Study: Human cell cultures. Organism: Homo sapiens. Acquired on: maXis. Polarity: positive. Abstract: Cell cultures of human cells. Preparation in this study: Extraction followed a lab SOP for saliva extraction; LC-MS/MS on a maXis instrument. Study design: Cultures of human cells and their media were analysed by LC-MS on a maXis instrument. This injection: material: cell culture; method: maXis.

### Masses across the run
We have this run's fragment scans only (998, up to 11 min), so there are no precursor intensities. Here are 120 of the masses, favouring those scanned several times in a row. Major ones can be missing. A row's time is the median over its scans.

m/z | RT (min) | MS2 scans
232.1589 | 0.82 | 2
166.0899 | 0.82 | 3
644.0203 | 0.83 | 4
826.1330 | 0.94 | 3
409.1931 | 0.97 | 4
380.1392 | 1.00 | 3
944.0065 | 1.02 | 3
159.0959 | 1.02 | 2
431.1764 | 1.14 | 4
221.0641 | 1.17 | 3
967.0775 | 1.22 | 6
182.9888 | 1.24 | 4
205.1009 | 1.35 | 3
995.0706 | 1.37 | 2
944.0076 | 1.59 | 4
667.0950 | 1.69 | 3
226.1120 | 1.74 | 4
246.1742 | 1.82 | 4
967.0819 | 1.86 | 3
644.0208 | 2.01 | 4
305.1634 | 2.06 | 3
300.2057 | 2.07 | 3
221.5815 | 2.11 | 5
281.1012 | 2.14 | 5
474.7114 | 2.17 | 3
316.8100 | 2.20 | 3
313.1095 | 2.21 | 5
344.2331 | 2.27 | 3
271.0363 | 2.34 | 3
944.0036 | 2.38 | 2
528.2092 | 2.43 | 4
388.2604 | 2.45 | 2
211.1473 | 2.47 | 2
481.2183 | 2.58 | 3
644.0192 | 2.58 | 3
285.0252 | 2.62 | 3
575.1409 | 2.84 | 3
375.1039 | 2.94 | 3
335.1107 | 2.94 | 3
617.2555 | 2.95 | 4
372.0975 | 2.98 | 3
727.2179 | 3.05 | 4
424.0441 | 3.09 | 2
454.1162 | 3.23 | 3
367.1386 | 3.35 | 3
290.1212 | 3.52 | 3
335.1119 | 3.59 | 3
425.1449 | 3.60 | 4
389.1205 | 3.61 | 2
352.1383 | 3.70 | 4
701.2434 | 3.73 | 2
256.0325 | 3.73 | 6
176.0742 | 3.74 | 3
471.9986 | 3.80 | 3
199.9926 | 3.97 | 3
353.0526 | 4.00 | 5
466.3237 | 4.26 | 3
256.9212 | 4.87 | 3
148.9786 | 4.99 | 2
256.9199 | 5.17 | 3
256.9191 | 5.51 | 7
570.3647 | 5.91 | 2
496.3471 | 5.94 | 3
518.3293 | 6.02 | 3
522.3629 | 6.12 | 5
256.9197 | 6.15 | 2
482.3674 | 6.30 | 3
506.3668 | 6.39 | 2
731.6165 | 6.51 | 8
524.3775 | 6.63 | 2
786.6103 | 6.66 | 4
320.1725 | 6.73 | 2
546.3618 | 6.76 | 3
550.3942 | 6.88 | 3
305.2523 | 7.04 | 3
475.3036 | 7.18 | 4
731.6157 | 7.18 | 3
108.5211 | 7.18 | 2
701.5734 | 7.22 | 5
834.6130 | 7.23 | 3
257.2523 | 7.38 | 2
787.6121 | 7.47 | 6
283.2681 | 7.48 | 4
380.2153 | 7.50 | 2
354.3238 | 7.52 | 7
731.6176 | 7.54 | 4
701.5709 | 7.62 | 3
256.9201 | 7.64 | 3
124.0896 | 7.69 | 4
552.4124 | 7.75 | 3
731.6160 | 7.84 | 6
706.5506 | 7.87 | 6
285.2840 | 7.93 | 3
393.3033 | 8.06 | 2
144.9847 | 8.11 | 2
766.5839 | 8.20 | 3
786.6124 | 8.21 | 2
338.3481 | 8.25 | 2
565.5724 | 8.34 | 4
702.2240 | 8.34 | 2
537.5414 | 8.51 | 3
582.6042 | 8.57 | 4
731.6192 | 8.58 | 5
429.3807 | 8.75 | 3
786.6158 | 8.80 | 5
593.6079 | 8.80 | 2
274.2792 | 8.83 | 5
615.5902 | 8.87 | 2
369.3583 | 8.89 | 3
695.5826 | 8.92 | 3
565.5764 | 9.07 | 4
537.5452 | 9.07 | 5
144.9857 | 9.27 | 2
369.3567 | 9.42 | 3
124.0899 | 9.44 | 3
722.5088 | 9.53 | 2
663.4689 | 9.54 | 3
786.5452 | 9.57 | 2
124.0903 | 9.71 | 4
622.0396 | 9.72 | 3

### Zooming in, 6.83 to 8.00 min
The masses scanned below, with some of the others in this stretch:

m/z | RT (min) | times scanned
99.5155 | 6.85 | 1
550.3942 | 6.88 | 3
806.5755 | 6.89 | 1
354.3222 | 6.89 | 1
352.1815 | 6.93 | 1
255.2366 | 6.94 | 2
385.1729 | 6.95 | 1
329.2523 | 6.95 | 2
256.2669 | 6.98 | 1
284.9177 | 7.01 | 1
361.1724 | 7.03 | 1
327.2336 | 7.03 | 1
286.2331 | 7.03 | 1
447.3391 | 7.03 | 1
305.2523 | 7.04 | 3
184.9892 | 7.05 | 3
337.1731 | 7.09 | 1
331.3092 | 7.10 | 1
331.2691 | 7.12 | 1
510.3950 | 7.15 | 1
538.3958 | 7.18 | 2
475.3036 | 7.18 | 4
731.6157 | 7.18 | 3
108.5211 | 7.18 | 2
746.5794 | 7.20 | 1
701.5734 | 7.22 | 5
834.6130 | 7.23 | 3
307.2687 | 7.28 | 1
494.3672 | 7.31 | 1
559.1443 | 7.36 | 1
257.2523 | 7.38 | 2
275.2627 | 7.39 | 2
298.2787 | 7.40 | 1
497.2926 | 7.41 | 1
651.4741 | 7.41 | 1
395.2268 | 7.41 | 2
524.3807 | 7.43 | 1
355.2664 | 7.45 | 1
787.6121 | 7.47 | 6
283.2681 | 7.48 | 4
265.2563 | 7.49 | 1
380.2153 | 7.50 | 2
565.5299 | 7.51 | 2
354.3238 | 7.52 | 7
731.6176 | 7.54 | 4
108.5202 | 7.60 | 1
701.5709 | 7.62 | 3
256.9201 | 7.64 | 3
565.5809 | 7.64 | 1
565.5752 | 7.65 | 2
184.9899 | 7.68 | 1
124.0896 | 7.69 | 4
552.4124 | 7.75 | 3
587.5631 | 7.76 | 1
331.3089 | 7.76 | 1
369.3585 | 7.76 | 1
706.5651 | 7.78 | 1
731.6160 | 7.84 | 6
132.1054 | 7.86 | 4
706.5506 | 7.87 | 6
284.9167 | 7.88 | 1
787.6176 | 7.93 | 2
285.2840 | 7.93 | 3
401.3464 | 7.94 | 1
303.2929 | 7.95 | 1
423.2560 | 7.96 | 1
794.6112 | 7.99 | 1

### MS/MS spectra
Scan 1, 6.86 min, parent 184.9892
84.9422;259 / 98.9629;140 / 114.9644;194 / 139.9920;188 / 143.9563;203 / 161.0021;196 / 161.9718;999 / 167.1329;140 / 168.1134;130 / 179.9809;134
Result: Reads as inorganic or metal-containing ion. A better scan would help confirm this.

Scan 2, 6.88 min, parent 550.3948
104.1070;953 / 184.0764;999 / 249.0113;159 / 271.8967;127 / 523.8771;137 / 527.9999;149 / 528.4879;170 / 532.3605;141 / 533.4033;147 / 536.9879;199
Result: Best ion formula, uncertain: C28H57NO7P+. Class: Glycerophospholipids.
Peaks: m/z 104.1070 C5H14NO+; m/z 184.0764 C12H10NO+

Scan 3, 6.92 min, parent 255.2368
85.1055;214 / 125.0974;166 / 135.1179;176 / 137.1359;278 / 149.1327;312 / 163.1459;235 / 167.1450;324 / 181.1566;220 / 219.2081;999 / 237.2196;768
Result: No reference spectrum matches. No formula scored well.

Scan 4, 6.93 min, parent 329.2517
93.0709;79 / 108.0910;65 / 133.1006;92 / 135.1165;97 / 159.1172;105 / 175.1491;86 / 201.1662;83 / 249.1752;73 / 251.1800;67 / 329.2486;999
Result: Best ion formula, uncertain: C22H33O2+.

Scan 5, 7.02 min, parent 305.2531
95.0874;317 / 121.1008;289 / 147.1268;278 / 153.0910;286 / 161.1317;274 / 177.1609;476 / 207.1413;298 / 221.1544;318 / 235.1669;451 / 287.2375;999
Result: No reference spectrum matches. No formula scored well. By mass alone: 95.0874 C7H11+.

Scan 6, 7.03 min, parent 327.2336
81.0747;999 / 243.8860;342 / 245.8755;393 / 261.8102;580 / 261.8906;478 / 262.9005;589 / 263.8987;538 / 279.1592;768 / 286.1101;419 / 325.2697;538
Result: Ion formula C20H32NaO2+; adduct and structure open. Another ion of the same compound would help confirm this.

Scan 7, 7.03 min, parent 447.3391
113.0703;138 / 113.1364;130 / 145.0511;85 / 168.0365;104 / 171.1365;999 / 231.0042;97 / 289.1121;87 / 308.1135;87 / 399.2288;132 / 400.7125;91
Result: Best ion formula, uncertain: C24H47O7+. A better scan would help confirm this.

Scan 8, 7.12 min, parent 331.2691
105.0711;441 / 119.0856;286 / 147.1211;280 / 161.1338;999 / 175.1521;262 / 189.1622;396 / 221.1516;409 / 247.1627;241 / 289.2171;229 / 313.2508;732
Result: Best ion formula, uncertain: C22H35O2+. A better scan would help confirm this.

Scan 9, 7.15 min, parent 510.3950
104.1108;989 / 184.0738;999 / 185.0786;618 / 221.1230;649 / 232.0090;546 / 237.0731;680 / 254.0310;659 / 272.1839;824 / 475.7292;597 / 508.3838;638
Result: Best ion formula, uncertain: C26H57NO6P+.

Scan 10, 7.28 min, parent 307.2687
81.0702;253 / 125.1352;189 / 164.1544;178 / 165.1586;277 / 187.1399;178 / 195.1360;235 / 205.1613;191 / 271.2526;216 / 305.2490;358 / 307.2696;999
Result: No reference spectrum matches. No formula scored well.

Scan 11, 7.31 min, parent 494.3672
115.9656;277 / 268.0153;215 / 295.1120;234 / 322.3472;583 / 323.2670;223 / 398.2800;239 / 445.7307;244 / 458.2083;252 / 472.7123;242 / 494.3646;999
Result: Ion formula C25H53NO6P+; adduct and structure open. A better scan would help confirm this.

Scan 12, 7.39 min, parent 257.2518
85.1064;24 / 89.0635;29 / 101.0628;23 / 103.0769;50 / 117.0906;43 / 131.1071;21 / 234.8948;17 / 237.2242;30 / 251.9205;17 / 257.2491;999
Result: Best ion formula, uncertain: C16H33O2+.

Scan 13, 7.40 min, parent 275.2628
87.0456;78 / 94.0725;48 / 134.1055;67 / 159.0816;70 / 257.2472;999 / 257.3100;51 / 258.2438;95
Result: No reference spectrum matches. Candidate ion formulas, none certain: C16H35O3+, score 0.16.

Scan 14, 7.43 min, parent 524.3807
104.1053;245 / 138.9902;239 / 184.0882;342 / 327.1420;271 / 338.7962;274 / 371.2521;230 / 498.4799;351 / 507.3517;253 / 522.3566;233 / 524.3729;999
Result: Best ion formula, uncertain: C26H55NO7P+. A better scan would help confirm this.

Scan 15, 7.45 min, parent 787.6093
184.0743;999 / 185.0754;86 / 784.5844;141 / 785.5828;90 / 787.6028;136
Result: Best ion formula, uncertain: C44H85NO8P+. The selected precursor is its M+1 isotope peak.

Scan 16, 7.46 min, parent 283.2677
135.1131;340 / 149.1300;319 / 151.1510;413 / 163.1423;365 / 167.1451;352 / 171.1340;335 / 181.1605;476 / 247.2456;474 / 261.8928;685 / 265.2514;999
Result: Ion formula C18H35O2+; adduct and structure open. A better scan would help confirm this. Much of the strong signal is not assigned to this ion.

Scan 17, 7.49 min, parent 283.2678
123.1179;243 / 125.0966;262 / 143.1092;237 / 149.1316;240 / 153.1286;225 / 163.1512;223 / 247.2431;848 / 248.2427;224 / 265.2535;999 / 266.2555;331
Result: Ion formula C18H35O2+; adduct and structure open.
Peaks: m/z 123.1179 C9H15+; m/z 125.0966 C8H13O+; m/z 149.1316 C11H17+; m/z 153.1286 C10H17O+; m/z 247.2431 C18H31+ (loss of 2 H2O); m/z 265.2535 C18H33O+ (loss of H2O)

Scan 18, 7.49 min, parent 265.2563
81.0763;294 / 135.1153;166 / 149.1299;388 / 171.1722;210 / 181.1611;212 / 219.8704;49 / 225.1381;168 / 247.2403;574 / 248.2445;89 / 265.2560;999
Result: Best ion formula, uncertain: C18H33O+.

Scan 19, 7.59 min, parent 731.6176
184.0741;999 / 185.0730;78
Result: Ion formula C41H84N2O6P+; adduct and structure open. Class: Sphingolipids.
Peaks: m/z 184.0741 C5H15NO4P+

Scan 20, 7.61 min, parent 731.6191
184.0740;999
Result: Ion formula C41H84N2O6P+; adduct and structure open. Class: Sphingolipids.
Peaks: m/z 184.0740 C5H15NO4P+

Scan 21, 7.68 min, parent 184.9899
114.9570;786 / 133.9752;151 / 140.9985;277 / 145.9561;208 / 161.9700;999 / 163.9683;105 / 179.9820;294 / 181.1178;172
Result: Reads as inorganic or metal-containing ion.

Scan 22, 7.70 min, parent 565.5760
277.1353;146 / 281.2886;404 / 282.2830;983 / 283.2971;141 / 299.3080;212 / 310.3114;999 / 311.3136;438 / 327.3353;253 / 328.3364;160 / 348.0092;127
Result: [M+H]+ of C36H72N2O2; a weak lead is N-[2-(hexadecanoylamino)ethyl]octadecanamide, CCCCCCCCCCCCCCCCCC(=O)NCCNC(=O)CCCCCCCCCCCCCCC or something close to it. A better scan would help confirm this.
Peaks: m/z 282.2830 C18H36NO+; m/z 299.3080 C18H39N2O+; m/z 310.3114 C20H40NO+; m/z 327.3353 C20H43N2O+

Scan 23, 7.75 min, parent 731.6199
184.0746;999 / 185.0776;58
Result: Ion formula C41H84N2O6P+; adduct and structure open. Class: Sphingolipids.

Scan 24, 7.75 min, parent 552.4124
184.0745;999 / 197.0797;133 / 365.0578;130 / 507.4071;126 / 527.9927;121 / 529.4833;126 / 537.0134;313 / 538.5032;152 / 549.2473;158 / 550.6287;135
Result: Best ion formula, uncertain: C28H59NO7P+. A better scan would help confirm this.

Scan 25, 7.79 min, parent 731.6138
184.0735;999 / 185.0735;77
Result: Level 3: SM 36:1;O2 | C41H83N2O6P | [M+H]+.
Peaks: m/z 184.0735 C5H15NO4P+

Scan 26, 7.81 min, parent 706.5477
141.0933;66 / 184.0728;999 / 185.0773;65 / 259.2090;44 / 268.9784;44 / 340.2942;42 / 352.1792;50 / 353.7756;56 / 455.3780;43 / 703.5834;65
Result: Likely formula C38H76NO8P ([M+H]+, ion C38H77NO8P+). Class: Glycerophospholipids.
Peaks: m/z 141.0933 C8H13O2+; m/z 184.0728 C5H15NO4P+; m/z 259.2090 C18H27O+; m/z 455.3780 C27H51O5+

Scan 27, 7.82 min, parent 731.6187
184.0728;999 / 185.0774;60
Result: Ion formula C41H84N2O6P+; adduct and structure open. Class: Sphingolipids.
Peaks: m/z 184.0728 C5H15NO4P+

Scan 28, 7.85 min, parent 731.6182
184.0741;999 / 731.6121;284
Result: Ion formula C41H84N2O6P+; adduct and structure open. Class: Sphingolipids.
Peaks: m/z 184.0741 C5H15NO4P+; m/z 731.6121 C41H84N2O6P+ precursor

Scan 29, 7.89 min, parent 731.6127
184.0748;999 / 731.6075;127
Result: SM 36:1;O2, C41H83N2O6P, [M+H]+; sphingomyelin by its class-specific fragments.

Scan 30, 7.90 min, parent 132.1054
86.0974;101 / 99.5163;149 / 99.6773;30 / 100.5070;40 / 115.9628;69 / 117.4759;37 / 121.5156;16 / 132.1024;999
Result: Likely formula C6H13NO2 ([M+H]+, ion C6H14NO2+).

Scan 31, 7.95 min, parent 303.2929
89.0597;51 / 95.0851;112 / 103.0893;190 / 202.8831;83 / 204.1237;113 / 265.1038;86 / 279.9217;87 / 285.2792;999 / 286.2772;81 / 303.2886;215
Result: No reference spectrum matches. Candidate ion formulas, none certain: C18H39O3+, score 0.70. Top candidate: [M+H]+ of C18H38O3. Assuming C18H39O3+: peaks explained: 285.2792 C18H37O2+, 95.0851 C7H11+. Mass differences fit H2O to 285.2792.

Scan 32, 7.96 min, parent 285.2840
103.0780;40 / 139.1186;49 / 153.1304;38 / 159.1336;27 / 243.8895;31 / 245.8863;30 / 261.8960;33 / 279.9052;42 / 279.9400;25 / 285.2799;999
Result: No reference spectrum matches. No formula scored well.

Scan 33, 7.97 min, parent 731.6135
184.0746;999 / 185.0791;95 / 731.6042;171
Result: sphingomyelin; SM 36:1;O2; C41H83N2O6P; [M+H]+.

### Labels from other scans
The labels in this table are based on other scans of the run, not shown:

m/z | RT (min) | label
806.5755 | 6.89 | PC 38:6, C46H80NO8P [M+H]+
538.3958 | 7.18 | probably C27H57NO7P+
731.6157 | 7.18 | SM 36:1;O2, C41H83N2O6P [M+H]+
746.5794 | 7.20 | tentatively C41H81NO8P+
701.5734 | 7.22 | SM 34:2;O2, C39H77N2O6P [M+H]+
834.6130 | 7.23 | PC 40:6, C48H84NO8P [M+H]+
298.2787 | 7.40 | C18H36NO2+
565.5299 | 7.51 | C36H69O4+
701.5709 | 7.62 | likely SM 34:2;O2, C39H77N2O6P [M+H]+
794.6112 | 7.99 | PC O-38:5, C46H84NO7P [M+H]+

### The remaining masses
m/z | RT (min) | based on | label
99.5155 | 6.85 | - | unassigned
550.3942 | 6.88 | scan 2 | tentatively C28H57NO7P+
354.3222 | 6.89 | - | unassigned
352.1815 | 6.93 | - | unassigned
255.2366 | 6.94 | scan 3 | unassigned
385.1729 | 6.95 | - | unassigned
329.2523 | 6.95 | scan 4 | tentatively C22H33O2+
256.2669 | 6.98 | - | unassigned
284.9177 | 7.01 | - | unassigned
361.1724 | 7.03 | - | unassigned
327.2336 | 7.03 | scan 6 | probably C20H32NaO2+
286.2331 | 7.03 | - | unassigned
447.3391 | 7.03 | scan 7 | tentatively C24H47O7+
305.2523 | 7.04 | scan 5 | unassigned
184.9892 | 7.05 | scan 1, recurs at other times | probably an inorganic or metal-containing ion (perhaps background, or a peak's tail)
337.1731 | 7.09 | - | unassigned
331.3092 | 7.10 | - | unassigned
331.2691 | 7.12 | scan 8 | tentatively C22H35O2+
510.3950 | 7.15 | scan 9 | tentatively C26H57NO6P+
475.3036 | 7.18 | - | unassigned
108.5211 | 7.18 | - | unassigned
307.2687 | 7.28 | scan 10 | unassigned
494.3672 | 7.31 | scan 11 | probably C25H53NO6P+
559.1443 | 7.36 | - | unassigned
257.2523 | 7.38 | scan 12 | tentatively C16H33O2+
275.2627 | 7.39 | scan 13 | unassigned
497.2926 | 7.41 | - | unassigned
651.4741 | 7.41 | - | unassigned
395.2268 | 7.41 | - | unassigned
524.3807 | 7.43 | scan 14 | tentatively C26H55NO7P+
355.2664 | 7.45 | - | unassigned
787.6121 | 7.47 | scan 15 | perhaps an isotope peak of C44H85NO8P+
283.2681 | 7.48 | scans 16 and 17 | probably C18H35O2+ (the spectrum may be mixed)
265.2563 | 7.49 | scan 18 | tentatively C18H33O+
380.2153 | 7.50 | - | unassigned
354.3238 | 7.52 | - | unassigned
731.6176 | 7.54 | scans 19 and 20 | C41H84N2O6P+
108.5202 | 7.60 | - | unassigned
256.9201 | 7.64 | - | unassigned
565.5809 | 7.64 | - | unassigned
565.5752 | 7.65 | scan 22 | tentatively N-[2-(hexadecanoylamino)ethyl]octadecanamide or an isomer, C36H72N2O2 [M+H]+, usually a lab contaminant
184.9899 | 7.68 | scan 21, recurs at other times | probably an inorganic or metal-containing ion (perhaps background, or a peak's tail)
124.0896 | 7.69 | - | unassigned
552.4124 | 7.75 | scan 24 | tentatively C28H59NO7P+
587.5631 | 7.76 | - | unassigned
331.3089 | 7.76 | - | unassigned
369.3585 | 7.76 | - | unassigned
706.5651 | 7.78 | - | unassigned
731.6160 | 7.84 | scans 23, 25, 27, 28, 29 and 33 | SM 36:1;O2, C41H83N2O6P [M+H]+
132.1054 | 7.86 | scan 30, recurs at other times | probably C6H13NO2 [M+H]+ (perhaps background, or a peak's tail)
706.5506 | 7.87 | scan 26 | probably C38H76NO8P [M+H]+
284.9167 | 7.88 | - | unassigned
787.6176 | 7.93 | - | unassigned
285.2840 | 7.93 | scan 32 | unassigned
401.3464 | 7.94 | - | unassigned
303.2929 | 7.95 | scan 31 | unassigned
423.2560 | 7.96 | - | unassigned